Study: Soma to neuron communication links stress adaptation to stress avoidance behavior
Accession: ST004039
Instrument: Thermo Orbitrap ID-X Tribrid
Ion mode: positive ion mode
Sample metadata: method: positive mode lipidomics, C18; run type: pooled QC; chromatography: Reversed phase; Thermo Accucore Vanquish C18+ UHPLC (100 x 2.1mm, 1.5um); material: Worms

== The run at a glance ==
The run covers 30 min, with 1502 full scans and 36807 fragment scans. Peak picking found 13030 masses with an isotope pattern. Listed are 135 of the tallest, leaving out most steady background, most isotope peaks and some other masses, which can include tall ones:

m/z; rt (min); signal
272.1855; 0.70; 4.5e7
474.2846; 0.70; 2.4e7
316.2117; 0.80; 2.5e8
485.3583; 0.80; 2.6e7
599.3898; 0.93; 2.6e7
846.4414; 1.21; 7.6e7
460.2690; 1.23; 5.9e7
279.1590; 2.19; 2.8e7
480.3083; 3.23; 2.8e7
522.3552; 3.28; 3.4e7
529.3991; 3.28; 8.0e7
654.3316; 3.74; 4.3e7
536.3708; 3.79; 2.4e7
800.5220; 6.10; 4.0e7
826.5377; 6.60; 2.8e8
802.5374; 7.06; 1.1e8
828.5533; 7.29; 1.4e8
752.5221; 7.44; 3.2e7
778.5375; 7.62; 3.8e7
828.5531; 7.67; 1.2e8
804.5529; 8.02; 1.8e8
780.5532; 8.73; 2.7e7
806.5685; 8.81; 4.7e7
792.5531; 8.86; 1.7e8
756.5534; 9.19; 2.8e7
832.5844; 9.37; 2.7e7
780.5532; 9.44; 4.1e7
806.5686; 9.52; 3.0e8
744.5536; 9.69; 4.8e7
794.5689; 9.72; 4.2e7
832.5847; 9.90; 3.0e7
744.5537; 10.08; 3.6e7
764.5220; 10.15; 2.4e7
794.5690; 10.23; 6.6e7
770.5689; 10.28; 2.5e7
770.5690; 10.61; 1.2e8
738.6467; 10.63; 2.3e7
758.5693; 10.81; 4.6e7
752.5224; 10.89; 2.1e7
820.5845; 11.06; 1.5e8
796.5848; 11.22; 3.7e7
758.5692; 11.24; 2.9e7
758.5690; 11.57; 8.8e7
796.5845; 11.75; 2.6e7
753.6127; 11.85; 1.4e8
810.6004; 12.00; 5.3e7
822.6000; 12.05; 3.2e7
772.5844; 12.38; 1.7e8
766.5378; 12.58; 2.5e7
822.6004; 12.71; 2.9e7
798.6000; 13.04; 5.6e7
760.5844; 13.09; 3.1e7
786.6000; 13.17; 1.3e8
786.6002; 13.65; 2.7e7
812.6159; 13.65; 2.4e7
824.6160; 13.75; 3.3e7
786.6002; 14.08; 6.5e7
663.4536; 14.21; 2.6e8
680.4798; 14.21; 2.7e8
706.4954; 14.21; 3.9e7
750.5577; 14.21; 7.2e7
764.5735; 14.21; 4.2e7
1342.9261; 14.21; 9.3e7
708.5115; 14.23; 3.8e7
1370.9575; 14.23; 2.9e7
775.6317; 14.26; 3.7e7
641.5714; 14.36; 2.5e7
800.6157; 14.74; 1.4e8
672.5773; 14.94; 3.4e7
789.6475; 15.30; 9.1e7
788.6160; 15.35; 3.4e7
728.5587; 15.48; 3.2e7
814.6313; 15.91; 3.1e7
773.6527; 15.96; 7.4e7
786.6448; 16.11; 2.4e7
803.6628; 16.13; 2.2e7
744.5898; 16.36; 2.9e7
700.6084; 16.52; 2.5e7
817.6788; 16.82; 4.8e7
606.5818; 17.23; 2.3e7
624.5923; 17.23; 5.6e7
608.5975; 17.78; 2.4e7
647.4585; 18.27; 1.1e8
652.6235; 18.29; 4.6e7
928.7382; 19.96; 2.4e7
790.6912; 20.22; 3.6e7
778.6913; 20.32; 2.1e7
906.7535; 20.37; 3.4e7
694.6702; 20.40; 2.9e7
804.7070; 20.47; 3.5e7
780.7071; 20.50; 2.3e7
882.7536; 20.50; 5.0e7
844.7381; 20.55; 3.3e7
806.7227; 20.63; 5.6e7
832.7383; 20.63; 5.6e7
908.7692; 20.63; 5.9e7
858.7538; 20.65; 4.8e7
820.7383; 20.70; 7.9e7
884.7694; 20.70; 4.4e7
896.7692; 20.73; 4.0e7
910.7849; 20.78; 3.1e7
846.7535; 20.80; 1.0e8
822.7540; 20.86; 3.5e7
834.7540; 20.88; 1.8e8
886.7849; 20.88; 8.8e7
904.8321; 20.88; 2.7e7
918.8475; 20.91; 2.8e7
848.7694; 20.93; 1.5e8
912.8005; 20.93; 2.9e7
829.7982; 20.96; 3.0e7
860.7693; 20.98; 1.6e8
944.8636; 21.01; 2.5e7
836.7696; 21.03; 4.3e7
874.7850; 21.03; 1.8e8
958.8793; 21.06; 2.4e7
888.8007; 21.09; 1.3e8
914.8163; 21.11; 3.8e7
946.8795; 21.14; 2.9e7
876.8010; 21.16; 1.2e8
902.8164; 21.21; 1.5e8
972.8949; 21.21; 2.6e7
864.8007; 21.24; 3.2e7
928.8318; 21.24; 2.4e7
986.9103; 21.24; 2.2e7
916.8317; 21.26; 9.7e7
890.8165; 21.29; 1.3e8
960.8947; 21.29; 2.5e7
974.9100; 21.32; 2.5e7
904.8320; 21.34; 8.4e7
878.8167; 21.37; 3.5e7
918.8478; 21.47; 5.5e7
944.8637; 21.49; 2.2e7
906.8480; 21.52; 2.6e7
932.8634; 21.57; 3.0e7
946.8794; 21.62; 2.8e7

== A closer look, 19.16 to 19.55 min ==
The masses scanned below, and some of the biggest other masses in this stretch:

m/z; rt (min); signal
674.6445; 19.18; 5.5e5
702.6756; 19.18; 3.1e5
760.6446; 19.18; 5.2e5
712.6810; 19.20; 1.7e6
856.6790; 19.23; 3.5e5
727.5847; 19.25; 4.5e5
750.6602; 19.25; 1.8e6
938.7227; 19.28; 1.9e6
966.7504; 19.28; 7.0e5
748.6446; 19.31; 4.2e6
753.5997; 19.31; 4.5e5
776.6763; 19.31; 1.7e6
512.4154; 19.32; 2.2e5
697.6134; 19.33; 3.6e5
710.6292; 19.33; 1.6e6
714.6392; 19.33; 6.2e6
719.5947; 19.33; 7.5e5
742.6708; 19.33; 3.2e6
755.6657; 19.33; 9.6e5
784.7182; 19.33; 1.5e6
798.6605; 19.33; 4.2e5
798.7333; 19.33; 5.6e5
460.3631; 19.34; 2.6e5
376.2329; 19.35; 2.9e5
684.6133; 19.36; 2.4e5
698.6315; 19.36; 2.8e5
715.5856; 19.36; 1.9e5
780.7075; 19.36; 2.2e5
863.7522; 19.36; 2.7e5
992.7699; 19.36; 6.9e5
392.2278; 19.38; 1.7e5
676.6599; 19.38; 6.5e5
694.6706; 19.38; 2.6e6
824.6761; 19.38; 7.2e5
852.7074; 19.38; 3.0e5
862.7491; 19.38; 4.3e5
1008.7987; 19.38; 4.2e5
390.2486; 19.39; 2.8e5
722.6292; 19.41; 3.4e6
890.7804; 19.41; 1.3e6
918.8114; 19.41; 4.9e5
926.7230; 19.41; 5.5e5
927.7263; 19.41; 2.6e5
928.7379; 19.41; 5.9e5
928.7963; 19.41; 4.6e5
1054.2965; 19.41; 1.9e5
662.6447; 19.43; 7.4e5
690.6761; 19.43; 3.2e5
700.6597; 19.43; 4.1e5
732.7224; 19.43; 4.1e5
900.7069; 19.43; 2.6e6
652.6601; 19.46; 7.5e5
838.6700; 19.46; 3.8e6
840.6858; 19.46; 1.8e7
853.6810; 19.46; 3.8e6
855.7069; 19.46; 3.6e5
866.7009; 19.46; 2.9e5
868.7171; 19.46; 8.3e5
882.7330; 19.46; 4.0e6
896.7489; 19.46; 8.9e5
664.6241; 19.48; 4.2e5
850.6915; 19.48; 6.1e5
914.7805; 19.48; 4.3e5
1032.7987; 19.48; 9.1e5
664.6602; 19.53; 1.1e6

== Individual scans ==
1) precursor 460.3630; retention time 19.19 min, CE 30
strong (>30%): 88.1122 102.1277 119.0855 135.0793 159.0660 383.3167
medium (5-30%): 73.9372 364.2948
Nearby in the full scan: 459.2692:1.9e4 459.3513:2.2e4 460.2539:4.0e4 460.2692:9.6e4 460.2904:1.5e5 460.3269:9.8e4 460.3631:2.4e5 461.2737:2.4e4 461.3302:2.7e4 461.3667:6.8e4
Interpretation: The ion is C25H50NO6+.
Peaks: 119.0855 C9H11+ | 135.0793 C9H11O+

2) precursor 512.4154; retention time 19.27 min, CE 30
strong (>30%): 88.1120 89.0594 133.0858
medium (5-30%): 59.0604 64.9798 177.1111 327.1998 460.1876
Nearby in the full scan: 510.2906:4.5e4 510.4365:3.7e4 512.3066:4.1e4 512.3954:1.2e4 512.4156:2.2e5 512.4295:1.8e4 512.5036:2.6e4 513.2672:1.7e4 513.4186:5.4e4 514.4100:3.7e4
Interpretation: The ion is C26H58NO8+.
Peaks: 89.0594 C4H9O2+ | 133.0858 C6H13O3+ | 177.1111 C8H17O4+ | 327.1998 C14H31O8+ loss of C12H27N

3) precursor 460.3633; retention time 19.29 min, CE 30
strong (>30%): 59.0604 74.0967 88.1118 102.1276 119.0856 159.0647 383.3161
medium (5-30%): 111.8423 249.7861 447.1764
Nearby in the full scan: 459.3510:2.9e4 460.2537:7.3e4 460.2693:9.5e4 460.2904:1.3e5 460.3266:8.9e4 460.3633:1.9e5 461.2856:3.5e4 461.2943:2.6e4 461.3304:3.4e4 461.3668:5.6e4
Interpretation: Best ion formula, uncertain: C25H50NO6+. The spectrum may be mixed.
Peaks: 119.0856 C9H11+ | 159.0647 C7H11O4+

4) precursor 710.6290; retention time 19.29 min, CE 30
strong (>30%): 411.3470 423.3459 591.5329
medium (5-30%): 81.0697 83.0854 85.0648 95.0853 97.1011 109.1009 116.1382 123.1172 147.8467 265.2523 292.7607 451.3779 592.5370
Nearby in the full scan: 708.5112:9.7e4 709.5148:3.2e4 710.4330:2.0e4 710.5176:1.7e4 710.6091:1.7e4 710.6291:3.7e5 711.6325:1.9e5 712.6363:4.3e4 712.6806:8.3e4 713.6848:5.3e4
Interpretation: Ion C43H84NO6+, likely [M+NH4]+ of C43H80O6; structure open.
Peaks: 81.0697 C6H9+ | 83.0854 C6H11+ | 85.0648 C5H9O+ | 95.0853 C7H11+ | 97.1011 C7H13+ | 109.1009 C8H13+ | 123.1172 C9H15+ | 265.2523 C18H33O+ | 411.3470 C25H47O4+ | 423.3459 C26H47O4+ | 451.3779 C28H51O4+ | 591.5329 C38H71O4+ loss of C5H13NO2

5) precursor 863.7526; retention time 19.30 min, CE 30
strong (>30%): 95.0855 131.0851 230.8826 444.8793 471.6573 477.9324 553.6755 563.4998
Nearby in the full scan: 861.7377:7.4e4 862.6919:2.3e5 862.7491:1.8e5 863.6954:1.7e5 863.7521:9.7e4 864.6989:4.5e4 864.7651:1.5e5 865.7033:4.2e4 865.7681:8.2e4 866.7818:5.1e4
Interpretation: The ion is C53H100NO7+. What was isolated is the M+1 isotope of that ion. The spectrum may be mixed.

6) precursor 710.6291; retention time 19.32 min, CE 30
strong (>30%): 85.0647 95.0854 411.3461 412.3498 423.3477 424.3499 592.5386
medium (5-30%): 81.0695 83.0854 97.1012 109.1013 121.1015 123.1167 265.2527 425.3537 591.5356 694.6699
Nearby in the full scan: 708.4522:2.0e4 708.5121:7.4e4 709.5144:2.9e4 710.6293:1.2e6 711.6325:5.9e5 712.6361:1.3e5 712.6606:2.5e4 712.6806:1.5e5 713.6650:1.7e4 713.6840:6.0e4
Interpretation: The ion is C43H84NO6+.

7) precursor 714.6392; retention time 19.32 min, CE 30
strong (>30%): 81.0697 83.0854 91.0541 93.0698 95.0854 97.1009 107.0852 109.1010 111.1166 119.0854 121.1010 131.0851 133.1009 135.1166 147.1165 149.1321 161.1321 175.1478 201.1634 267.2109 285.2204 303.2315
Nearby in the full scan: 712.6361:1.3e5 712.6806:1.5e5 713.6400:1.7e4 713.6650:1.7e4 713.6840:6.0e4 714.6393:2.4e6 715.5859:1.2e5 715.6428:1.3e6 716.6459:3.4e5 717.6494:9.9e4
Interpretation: Best ion formula, uncertain: C46H84NO4+.
Peaks: 81.0697 C6H9+ | 83.0854 C6H11+ | 91.0541 C7H7+ | 93.0698 C7H9+ | 95.0854 C7H11+ | 97.1009 C7H13+ | 107.0852 C8H11+ | 109.1010 C8H13+ | 111.1166 C8H15+ | 119.0854 C9H11+ | 121.1010 C9H13+ | 131.0851 C10H11+ | 133.1009 C10H13+ | 135.1166 C10H15+ | 147.1165 C11H15+ | 149.1321 C11H17+ | 161.1321 C12H17+ | 175.1478 C13H19+ | 201.1634 C15H21+ | 267.2109 C20H27+ | 285.2204 C20H29O+ | 303.2315 C20H31O2+

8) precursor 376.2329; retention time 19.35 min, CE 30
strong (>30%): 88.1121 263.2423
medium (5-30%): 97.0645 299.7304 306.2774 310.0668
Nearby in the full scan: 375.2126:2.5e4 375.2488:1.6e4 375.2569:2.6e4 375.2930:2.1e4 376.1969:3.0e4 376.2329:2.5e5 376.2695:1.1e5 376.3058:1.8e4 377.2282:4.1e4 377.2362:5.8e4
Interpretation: Best ion formula, uncertain: C18H34NO7+. This scan alone may not settle the call.
Peaks: 88.1121 C5H14N+ | 97.0645 C6H9O+

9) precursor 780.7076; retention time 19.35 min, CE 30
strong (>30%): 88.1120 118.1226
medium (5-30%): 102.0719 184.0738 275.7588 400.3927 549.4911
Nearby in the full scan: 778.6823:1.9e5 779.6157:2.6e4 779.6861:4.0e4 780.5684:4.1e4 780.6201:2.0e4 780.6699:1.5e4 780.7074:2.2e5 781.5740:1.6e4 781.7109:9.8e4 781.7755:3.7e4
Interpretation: Best ion formula, uncertain: C48H94NO6+.
Peaks: 400.3927 C28H50N+

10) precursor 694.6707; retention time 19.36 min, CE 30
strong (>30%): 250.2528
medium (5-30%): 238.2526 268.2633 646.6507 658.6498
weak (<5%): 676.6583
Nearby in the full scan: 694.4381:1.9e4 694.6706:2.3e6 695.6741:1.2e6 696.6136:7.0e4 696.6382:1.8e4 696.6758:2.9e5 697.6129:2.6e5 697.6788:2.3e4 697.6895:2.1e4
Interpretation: The ion is C44H88NO4+.
Peaks: 238.2526 C16H32N+ | 250.2528 C17H32N+ | 268.2633 C17H34NO+ | 658.6498 C44H84NO2+ loss of 2 H2O | 676.6583 C44H86NO3+ loss of H2O

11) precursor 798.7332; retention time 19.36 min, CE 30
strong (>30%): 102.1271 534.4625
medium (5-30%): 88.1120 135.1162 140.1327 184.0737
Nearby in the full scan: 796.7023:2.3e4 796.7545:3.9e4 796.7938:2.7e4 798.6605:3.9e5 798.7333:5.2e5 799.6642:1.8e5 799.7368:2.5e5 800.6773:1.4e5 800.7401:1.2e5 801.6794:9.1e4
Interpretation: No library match. Formula: undetermined. Low-mass fragments fit 135.1162 C10H15+, 102.1271 C6H16N+, 88.1120 C5H14N+.

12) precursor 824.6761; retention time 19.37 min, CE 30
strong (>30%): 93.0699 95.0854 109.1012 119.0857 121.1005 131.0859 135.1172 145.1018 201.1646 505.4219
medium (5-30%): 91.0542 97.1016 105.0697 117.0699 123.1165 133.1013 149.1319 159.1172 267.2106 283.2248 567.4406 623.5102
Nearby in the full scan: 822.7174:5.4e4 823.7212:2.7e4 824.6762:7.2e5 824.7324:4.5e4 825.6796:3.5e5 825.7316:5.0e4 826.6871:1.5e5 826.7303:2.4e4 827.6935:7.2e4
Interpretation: [M+NH4]+ of TG 49:7, C52H86O6 (rule-based lipid annotation).
Peaks: 91.0542 C7H7+ | 93.0699 C7H9+ | 95.0854 C7H11+ | 97.1016 C7H13+ | 105.0697 C8H9+ | 109.1012 C8H13+ | 117.0699 C9H9+ | 119.0857 C9H11+ | 121.1005 C9H13+ | 123.1165 C9H15+ | 131.0859 C10H11+ | 133.1013 C10H13+ | 135.1172 C10H15+ | 145.1018 C11H13+ | 149.1319 C11H17+ | 159.1172 C12H15+ | 267.2106 C20H27+ | 567.4406 C37H59O4+ | 623.5102 C37H69NO6+•

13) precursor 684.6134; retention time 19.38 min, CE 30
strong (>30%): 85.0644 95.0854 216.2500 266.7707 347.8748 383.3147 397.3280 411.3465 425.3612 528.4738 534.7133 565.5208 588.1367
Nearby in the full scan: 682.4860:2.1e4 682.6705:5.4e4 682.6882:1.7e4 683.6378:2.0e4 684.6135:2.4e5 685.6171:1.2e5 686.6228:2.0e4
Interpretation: The ion is C41H82NO6+.
Peaks: 85.0644 C5H9O+ | 95.0854 C7H11+ | 383.3147 C23H43O4+ | 411.3465 C25H47O4+ | 425.3612 C26H49O4+ | 565.5208 C39H67NO+•

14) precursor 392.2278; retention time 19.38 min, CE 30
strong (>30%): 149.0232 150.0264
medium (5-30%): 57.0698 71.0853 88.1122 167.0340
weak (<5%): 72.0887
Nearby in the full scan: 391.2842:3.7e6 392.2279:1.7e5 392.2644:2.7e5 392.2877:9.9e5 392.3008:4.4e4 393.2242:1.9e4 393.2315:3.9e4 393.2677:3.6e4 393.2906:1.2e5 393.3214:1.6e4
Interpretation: Best ion formula, uncertain: C18H34NO8+. Another ion of the same compound would help confirm this. The spectrum may be mixed.
Peaks: 57.0698 C4H9+ | 71.0853 C5H11+ | 88.1122 C5H14N+ | 149.0232 C8H5O3+ | 167.0340 C8H7O4+

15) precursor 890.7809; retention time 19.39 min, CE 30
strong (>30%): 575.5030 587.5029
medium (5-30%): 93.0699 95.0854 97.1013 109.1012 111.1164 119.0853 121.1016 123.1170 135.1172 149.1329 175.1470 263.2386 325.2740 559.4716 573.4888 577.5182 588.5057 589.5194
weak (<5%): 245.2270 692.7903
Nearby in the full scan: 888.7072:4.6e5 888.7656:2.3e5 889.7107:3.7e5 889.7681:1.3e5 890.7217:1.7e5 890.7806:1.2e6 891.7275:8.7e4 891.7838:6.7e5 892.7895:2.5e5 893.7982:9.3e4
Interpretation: Best ion formula, uncertain: C55H104NO7+.
Peaks: 93.0699 C7H9+ | 95.0854 C7H11+ | 97.1013 C7H13+ | 109.1012 C8H13+ | 111.1164 C8H15+ | 119.0853 C9H11+ | 121.1016 C9H13+ | 123.1170 C9H15+ | 135.1172 C10H15+ | 149.1329 C11H17+ | 175.1470 C13H19+ | 325.2740 C20H37O3+ | 559.4716 C36H63O4+ | 575.5030 C37H67O4+ | 577.5182 C37H69O4+ | 587.5029 C38H67O4+ | 589.5194 C38H69O4+

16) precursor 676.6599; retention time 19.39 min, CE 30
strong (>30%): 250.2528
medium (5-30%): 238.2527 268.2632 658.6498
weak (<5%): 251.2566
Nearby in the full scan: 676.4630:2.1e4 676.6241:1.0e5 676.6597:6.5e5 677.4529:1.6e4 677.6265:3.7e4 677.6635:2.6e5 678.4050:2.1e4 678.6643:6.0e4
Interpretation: The ion is C44H86NO3+.
Peaks: 238.2527 C16H32N+ | 250.2528 C17H32N+ | 268.2632 C17H34NO+ | 658.6498 C44H84NO2+ loss of H2O

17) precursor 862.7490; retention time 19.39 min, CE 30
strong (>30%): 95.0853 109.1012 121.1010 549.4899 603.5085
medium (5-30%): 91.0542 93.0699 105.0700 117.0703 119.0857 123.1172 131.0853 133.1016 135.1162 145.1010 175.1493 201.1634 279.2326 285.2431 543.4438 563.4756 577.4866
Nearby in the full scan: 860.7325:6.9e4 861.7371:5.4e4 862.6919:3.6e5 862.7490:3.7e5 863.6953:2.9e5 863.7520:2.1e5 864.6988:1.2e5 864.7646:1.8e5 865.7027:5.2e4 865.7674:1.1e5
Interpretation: The ion is C53H100NO7+. Class: Glycerolipids.
Peaks: 91.0542 C7H7+ | 93.0699 C7H9+ | 95.0853 C7H11+ | 105.0700 C8H9+ | 109.1012 C8H13+ | 117.0703 C9H9+ | 119.0857 C9H11+ | 121.1010 C9H13+ | 123.1172 C9H15+ | 131.0853 C10H11+ | 133.1016 C10H13+ | 135.1162 C10H15+ | 145.1010 C11H13+ | 201.1634 C15H21+

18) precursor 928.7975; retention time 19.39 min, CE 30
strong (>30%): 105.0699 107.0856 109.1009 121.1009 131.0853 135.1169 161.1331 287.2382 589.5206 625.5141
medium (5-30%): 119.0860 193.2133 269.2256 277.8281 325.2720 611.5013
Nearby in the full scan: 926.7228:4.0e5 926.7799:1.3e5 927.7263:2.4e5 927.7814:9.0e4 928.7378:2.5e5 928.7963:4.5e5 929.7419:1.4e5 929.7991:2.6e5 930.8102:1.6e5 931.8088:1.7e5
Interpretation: The ion is C58H106NO7+.
Peaks: 105.0699 C8H9+ | 107.0856 C8H11+ | 109.1009 C8H13+ | 119.0860 C9H11+ | 121.1009 C9H13+ | 131.0853 C10H11+ | 135.1169 C10H15+ | 161.1331 C12H17+ | 269.2256 C20H29+ | 611.5013 C40H67O4+

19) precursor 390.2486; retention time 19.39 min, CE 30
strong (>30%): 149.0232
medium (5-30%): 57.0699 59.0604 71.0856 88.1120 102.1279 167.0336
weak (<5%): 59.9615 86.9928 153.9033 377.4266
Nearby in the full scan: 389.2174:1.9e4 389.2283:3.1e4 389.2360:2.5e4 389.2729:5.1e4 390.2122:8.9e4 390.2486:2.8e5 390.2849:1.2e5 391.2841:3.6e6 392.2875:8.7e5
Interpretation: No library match. Formula: undetermined. Low-mass fragments fit 102.1279 C6H16N+, 88.1120 C5H14N+, 71.0856 C5H11+, 59.0604 C2H7N2+, 57.0699 C4H9+.

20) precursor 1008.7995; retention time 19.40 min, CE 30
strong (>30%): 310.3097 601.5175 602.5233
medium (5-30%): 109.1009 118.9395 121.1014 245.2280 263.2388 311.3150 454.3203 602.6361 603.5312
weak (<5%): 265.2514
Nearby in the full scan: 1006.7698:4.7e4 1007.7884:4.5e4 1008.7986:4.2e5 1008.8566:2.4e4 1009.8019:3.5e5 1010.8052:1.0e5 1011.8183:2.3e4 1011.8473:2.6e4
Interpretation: The ion is C59H111NO9P+.

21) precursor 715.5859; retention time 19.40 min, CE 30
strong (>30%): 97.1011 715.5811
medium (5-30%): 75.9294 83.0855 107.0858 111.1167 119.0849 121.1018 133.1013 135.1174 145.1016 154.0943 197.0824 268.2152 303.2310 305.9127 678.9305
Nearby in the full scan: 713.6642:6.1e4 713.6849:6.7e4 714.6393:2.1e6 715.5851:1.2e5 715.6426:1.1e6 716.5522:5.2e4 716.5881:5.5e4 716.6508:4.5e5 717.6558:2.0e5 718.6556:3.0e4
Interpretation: Appears at about the same time as scan 4, and together they fit one molecule, C43H80O6, as [M+NH4]+ there and [M+Na]+ here. That would make the ion C43H80NaO6+.
Peaks: 83.0855 C6H11+ | 97.1011 C7H13+ | 107.0858 C8H11+ | 111.1167 C8H15+ | 119.0849 C9H11+ | 121.1018 C9H13+ | 133.1013 C10H13+ | 135.1174 C10H15+ | 145.1016 C11H13+ | 303.2310 C20H31O2+ | 715.5811 C43H80NaO6+ precursor

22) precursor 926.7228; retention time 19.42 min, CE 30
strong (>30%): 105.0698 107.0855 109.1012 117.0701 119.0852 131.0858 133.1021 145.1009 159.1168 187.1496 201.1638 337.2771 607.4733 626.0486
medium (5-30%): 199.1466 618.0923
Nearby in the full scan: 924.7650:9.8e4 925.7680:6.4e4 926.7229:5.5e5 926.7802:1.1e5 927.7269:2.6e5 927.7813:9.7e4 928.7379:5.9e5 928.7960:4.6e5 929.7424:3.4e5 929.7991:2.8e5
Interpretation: The ion is C60H96NO6+.
Peaks: 105.0698 C8H9+ | 107.0855 C8H11+ | 109.1012 C8H13+ | 117.0701 C9H9+ | 119.0852 C9H11+ | 131.0858 C10H11+ | 145.1009 C11H13+ | 159.1168 C12H15+ | 201.1638 C15H21+ | 607.4733 C43H61NO+•

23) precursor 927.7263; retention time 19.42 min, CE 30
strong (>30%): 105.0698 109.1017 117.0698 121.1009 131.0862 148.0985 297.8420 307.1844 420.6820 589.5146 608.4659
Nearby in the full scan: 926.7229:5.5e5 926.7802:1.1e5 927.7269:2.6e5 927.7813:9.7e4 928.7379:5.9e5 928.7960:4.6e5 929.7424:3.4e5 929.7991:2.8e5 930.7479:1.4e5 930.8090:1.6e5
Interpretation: Best ion formula, uncertain: C60H96NO6+. What was isolated is the M+1 isotope of that ion.

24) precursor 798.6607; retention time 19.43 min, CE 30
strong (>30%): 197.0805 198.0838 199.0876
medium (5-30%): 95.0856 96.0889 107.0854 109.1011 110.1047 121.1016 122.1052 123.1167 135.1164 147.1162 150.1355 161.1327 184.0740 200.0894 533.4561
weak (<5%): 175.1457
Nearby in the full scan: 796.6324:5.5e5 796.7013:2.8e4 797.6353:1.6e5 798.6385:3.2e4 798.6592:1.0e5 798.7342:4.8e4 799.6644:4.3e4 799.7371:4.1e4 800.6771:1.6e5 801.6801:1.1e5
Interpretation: Ion C50H88NO6+, likely [M+NH4]+ of C50H84O6; structure open. Class: Glycerolipids. This scan alone may not settle the call.
Peaks: 95.0856 C7H11+ | 107.0854 C8H11+ | 109.1011 C8H13+ | 121.1016 C9H13+ | 123.1167 C9H15+ | 135.1164 C10H15+ | 147.1162 C11H15+ | 161.1327 C12H17+ | 197.0805 C10H13O4+ | 533.4561 C34H61O4+

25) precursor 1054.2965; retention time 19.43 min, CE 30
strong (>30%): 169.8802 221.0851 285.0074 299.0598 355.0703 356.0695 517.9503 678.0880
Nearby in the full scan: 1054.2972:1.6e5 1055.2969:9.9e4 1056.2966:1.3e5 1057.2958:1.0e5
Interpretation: Likely siloxane background ion. This scan alone may not settle the call.

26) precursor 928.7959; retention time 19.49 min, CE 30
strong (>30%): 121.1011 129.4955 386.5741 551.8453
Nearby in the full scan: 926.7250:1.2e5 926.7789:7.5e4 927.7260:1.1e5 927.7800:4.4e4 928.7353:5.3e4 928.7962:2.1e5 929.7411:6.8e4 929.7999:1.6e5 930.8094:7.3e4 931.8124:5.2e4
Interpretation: Best ion formula, uncertain: C58H106NO7+. This scan alone may not settle the call. Some main peaks are unassigned, so the spectrum may be mixed.

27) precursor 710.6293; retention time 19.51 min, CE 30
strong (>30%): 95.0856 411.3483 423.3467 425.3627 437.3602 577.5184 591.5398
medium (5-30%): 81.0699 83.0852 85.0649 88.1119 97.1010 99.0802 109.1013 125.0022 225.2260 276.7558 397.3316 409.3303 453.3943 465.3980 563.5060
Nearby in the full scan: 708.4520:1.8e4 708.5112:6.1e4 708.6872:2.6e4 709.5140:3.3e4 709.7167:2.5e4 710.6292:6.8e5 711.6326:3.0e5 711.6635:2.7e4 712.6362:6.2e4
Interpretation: The ion is C43H84NO6+. Class: Glycerolipids.
Peaks: 81.0699 C6H9+ | 83.0852 C6H11+ | 85.0649 C5H9O+ | 95.0856 C7H11+ | 97.1010 C7H13+ | 99.0802 C6H11O+ | 109.1013 C8H13+ | 397.3316 C24H45O4+ | 409.3303 C25H45O4+ | 423.3467 C26H47O4+ | 425.3627 C26H49O4+ | 453.3943 C28H53O4+ | 577.5184 C37H69O4+ loss of C6H15NO2

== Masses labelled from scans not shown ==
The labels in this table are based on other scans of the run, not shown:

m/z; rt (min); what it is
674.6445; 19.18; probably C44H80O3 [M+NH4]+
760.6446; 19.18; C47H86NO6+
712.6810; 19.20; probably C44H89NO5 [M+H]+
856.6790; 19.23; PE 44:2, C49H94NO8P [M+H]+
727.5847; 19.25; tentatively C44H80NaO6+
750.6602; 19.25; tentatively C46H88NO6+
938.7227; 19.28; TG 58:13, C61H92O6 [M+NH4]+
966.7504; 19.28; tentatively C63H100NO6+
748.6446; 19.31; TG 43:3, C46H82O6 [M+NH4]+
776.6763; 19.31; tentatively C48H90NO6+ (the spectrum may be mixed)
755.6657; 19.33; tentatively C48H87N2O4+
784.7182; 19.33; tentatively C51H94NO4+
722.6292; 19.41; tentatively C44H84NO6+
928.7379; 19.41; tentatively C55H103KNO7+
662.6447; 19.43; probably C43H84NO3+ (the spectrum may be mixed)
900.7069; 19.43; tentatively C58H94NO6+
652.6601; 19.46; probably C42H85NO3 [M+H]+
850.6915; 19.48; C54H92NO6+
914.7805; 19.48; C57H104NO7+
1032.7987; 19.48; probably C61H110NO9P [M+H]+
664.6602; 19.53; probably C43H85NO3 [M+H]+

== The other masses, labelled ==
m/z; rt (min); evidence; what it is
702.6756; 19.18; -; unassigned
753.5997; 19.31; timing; probably [M+Na]+ of the molecule that gives 748.6446 (TG 43:3)
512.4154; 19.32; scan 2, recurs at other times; C26H58NO8+ (perhaps background, or a peak's tail)
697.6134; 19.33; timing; probably [M+H]+ of the molecule that gives 714.6392 (tentatively C46H80O4)
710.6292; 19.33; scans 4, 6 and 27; probably C43H80O6 [M+NH4]+
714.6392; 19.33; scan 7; tentatively C46H84NO4+, which with 697.6134 and 719.5947 fits [M+NH4]+ of C46H80O4
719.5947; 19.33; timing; probably [M+Na]+ of the molecule that gives 714.6392 (tentatively C46H80O4)
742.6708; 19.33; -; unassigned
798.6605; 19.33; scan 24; probably C50H84O6 [M+NH4]+
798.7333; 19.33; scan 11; unassigned
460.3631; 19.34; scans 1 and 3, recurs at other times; C25H50NO6+ (perhaps background, or a peak's tail)
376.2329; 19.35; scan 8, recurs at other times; tentatively C18H34NO7+ (perhaps background, or a peak's tail)
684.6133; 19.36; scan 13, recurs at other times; C41H82NO6+ (perhaps background, or a peak's tail)
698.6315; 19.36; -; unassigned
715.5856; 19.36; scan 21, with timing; probably [M+Na]+ of the molecule that gives 710.6292 (C43H80O6)
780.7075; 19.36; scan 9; tentatively C48H94NO6+
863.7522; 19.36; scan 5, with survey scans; probably an isotope peak of 862.7491
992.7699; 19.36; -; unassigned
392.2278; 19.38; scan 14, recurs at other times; tentatively C18H34NO8+ (the spectrum may be mixed) (perhaps background, or a peak's tail)
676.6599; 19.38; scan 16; C44H86NO3+
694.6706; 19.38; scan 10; C44H88NO4+
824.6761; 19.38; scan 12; TG 49:7, C52H86O6 [M+NH4]+
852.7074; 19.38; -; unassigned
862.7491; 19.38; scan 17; C53H100NO7+
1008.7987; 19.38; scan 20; probably C59H111NO9P+
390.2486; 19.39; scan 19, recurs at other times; unassigned (perhaps background, or a peak's tail)
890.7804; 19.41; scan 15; tentatively C55H104NO7+
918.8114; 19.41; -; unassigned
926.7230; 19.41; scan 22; C60H96NO6+
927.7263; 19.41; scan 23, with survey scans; probably an isotope peak of 926.7230
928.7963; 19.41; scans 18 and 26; C58H106NO7+
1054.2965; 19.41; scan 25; probably a siloxane background ion
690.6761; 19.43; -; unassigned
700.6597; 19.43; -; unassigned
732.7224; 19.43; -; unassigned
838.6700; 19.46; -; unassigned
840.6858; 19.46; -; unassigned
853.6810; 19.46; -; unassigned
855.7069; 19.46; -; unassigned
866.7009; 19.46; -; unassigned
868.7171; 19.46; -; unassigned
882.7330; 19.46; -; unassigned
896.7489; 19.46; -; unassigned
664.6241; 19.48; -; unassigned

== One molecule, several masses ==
- At 19.31 min, 2 masses probably come from one molecule, TG 43:3 (C46H82O6): 748.6446 [M+NH4]+ and 753.5997 [M+Na]+.
- At 19.33 min, 2 masses probably come from one molecule, C43H80O6: 710.6292 [M+NH4]+ and 715.5856 [M+Na]+.
- At 19.33 min, 3 masses probably come from one molecule, C46H80O4: 714.6392 [M+NH4]+, 697.6134 [M+H]+ and 719.5947 [M+Na]+.